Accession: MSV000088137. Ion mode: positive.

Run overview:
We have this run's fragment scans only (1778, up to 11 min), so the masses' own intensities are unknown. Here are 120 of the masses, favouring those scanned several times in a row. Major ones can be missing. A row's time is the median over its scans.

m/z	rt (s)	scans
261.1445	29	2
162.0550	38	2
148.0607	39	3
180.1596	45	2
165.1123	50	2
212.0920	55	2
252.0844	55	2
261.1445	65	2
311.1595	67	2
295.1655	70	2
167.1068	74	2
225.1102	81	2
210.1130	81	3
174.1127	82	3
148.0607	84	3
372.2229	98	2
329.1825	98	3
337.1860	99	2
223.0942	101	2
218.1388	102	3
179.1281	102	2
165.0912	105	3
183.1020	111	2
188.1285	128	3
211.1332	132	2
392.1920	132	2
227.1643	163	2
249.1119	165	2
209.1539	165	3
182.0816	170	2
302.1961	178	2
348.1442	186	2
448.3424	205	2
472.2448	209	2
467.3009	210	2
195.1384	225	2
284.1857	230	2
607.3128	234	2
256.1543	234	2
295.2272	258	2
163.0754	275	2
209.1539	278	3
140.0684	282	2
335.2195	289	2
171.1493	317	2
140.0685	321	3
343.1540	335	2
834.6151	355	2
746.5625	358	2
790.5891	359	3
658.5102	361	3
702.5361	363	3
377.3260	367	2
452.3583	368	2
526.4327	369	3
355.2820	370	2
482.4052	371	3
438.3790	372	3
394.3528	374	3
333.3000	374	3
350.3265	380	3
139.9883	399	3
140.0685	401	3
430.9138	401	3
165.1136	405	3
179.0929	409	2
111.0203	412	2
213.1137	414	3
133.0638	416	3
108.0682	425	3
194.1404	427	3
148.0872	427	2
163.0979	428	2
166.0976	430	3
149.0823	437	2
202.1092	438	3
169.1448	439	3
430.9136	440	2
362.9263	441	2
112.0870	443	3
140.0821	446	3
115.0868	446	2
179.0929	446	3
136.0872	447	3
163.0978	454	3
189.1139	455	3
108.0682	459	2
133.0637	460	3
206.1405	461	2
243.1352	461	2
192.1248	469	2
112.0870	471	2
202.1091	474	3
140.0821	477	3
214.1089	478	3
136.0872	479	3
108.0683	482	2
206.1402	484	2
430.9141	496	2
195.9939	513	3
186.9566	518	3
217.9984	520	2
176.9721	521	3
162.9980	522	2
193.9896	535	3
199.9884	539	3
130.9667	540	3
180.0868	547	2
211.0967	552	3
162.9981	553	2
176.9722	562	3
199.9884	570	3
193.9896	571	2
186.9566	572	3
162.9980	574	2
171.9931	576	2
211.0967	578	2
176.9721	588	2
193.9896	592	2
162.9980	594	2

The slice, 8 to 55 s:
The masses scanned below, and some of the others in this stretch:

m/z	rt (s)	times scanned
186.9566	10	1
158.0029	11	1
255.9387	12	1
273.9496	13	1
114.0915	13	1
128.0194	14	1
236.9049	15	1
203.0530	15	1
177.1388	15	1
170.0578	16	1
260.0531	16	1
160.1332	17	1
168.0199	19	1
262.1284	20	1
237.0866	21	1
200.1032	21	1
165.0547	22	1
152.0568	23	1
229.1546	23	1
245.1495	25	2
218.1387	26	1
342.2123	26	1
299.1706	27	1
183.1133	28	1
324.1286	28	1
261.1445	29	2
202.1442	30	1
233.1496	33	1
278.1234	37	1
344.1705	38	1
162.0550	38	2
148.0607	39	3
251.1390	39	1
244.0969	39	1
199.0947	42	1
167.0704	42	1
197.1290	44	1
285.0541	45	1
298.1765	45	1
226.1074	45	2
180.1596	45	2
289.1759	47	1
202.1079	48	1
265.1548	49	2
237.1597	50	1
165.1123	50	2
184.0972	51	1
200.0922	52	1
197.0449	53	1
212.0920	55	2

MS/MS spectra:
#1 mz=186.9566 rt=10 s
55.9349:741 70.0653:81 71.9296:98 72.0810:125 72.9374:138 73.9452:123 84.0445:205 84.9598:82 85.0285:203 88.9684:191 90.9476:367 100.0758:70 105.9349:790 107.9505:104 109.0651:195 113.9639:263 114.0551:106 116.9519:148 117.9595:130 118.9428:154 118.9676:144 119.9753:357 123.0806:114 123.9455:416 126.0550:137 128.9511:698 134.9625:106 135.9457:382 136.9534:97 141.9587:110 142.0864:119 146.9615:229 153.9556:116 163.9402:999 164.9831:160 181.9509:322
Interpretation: Reads as inorganic or metal-containing ion. Confidence 0.80.

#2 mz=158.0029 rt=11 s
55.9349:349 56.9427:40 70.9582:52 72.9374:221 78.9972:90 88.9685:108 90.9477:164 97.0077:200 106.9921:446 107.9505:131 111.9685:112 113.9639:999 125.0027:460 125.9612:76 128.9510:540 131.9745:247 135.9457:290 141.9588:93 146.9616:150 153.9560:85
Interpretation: Reads as inorganic or metal-containing ion. Confidence 0.80.

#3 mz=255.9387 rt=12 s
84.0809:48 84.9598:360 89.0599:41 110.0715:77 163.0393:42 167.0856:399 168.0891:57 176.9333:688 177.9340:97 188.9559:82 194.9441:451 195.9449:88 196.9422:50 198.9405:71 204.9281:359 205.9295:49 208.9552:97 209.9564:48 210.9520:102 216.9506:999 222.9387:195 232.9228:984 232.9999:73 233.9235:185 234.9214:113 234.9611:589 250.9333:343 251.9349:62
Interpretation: Reads as inorganic or metal-containing ion. Confidence 0.80.

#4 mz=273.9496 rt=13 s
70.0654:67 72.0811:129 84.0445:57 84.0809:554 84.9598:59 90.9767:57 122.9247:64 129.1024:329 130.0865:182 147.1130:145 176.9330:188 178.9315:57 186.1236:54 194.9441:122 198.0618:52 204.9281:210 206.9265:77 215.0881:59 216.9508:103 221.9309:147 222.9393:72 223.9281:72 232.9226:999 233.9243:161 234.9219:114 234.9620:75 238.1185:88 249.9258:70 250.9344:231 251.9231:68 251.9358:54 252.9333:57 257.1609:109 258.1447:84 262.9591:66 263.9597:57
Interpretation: Reads as inorganic or metal-containing ion. Confidence 0.80.

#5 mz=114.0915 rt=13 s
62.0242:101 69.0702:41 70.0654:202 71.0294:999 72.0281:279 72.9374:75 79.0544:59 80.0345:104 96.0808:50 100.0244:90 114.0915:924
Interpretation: Tentative composition C6H12NO+. Possibly formed in the source. Some main peaks are unassigned, so the spectrum may be mixed.

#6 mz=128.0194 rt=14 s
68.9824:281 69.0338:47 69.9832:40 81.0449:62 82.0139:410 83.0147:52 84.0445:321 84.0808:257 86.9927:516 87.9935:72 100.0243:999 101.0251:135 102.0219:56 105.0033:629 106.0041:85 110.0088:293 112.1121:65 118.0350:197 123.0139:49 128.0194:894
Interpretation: Reads as magnesium adduct ion (MgC3H6NO3+). Confidence 0.73.

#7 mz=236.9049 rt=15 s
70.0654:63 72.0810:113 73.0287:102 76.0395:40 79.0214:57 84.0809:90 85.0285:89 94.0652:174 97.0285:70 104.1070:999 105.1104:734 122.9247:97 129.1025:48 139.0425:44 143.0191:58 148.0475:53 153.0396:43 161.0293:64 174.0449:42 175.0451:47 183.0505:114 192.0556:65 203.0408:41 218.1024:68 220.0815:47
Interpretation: Unknown.

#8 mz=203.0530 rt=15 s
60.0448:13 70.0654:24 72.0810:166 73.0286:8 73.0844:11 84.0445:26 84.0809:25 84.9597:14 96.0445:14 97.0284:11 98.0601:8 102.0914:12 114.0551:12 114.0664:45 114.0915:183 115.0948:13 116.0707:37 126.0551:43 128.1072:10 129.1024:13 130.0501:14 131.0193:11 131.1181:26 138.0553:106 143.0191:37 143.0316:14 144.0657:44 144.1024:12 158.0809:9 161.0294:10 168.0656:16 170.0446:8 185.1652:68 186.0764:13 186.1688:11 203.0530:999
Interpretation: Fragments with one fitting formula: 138.0553 C7H8NO2+, 130.0501 C5H8NO3+, 126.0551 C6H8NO2+, 96.0445 C5H6NO+, 84.0445 C4H6NO+.

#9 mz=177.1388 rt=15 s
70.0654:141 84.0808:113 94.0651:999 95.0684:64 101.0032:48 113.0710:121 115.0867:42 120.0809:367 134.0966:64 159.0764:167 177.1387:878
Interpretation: Tentative composition C11H17N2+. This ion alone may not settle the call. Confidence 0.79.

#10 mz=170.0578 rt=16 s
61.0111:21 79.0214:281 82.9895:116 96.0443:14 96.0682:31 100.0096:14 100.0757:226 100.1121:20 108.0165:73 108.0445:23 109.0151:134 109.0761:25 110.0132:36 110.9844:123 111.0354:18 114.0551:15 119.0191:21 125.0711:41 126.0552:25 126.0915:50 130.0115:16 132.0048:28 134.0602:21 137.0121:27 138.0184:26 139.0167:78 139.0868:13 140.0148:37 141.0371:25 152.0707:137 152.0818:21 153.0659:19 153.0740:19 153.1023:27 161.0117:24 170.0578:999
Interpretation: Neutral losses: CH5N to 139.0167, C3H9N to 110.9844. Tentative composition C6H13KNO2+. This ion alone may not settle the call.

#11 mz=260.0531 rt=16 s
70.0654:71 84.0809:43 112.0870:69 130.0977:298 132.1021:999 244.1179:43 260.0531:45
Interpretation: Likely formula C8H15NO6 ([M+K]+, ion C8H15KNO6+). This ion alone may not settle the call. Confidence 0.78.

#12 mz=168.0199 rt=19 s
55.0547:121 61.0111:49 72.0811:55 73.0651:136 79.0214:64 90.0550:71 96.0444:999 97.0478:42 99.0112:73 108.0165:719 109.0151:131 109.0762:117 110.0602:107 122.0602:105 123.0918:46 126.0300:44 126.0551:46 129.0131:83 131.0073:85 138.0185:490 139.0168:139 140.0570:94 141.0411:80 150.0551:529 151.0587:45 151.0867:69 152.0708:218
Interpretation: Fragments with one fitting formula: 90.0550 C3H8NO2+.

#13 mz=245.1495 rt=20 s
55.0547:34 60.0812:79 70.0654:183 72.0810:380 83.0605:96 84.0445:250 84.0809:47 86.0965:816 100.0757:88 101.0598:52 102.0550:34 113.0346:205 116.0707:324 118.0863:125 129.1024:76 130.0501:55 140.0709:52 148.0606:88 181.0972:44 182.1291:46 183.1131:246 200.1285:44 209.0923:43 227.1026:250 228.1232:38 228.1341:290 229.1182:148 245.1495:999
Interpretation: Likely formula C11H20N2O4 ([M+H]+, ion C11H21N2O4+). Confidence 0.75. Class: Carboxylic acids and derivatives.

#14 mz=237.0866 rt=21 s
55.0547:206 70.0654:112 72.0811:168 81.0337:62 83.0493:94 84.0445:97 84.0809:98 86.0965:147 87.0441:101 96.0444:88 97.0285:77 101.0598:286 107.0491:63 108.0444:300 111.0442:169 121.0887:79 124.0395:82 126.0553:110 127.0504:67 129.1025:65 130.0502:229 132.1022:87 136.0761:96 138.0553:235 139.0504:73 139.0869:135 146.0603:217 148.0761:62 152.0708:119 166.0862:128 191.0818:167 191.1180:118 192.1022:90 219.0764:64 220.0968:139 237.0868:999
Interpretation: Tentative composition C11H13N2O4+. Confidence 0.62.

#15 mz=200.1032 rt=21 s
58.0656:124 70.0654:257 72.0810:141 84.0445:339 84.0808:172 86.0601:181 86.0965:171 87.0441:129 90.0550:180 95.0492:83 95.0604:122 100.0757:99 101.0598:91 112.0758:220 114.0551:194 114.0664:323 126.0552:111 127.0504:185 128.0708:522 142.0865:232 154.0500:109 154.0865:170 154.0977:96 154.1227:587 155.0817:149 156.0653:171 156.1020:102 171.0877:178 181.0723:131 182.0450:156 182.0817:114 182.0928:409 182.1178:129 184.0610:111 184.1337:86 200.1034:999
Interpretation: Neutral losses: H2O to 182.0928, CH3NO to 155.0817, CH2O2 to 154.0977. Likely formula C8H13N3O3 ([M+H]+, ion C8H14N3O3+). Confidence 0.70.

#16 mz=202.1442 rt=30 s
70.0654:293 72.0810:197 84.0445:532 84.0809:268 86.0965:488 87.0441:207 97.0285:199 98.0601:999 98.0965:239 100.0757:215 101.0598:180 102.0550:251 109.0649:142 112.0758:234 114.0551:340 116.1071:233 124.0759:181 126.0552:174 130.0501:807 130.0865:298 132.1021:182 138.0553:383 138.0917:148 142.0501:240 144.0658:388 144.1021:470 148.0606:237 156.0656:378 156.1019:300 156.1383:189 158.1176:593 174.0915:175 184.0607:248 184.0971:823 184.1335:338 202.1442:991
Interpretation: Neutral losses: H2O to 184.1335, CH2O2 to 156.1383, C2H6O to 156.1019. Likely formula C10H19NO3 ([M+H]+, ion C10H20NO3+). Confidence 0.88. Class: Carboxylic acids and derivatives.
Ranked candidates for C10H19NO3 [M+H]+:
  CC(=O)CC(C)NC(C(=O)O)C(C)C 7%
  CC(=O)C(C)NC(CC(C)C)C(=O)O (in silico) 4%
  CCC(C)C(NC(C)C(C)=O)C(=O)O (in silico) 3%
  not listed 86%

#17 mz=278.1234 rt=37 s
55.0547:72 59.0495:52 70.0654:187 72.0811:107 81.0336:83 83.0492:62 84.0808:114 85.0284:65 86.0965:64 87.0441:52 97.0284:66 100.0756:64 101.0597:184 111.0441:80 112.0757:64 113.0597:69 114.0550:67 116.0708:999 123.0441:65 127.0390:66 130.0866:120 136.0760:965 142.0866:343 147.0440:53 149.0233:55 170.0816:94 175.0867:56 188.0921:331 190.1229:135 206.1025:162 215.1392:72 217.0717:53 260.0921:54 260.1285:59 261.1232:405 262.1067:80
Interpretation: Neutral losses: C6H10O5 to 116.0708. Likely formula C11H19NO7 ([M+H]+, ion C11H20NO7+). Confidence 0.89.

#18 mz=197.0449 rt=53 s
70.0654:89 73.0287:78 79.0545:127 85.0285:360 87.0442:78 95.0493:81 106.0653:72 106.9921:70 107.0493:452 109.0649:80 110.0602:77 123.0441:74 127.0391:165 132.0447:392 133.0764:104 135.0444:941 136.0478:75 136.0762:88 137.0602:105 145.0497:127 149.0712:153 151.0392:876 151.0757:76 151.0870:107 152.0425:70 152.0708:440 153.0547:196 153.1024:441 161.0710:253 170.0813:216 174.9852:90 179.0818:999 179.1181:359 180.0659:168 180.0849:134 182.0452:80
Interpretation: Neutral losses: CO2 to 153.0547, CH2O2 to 151.0392. Tentative composition C9H9O5+.

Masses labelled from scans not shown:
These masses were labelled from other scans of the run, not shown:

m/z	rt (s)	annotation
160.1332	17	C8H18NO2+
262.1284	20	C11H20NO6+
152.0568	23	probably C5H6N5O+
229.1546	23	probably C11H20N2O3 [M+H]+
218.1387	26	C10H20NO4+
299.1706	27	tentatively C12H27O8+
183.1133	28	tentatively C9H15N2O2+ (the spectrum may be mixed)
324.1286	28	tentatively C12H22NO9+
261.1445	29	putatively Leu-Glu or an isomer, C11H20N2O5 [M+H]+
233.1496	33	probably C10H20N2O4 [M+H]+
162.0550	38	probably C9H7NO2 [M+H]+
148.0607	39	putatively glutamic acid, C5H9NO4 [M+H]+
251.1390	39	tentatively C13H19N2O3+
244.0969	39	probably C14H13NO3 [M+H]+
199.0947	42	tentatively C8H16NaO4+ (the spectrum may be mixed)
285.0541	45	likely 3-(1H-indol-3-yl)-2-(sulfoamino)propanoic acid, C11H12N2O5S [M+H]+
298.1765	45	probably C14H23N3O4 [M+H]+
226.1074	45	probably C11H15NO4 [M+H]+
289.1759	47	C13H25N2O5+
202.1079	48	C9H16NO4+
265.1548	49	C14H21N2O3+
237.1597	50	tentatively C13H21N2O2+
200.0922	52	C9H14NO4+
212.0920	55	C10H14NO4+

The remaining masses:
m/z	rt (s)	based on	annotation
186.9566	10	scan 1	probably an inorganic or metal-containing ion
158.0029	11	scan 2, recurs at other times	probably an inorganic or metal-containing ion (perhaps background, or a peak's tail)
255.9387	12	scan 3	probably an inorganic or metal-containing ion
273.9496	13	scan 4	probably an inorganic or metal-containing ion
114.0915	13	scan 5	tentatively C6H12NO+ (the spectrum may be mixed)
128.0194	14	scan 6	probably a magnesium adduct ion
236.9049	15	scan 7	not assigned
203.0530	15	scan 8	not assigned
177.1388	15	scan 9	tentatively C11H17N2+
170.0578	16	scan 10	tentatively C6H13KNO2+
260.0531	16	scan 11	probably C8H15NO6 [M+K]+
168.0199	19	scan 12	not assigned
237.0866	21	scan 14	tentatively C11H13N2O4+
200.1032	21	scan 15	probably C8H13N3O3 [M+H]+
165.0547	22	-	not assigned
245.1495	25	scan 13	probably C11H20N2O4 [M+H]+
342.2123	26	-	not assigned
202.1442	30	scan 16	probably C10H19NO3 [M+H]+
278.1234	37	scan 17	probably C11H19NO7 [M+H]+
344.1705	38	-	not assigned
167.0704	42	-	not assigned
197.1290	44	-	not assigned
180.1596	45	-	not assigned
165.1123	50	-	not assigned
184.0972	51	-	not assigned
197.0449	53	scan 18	tentatively C9H9O5+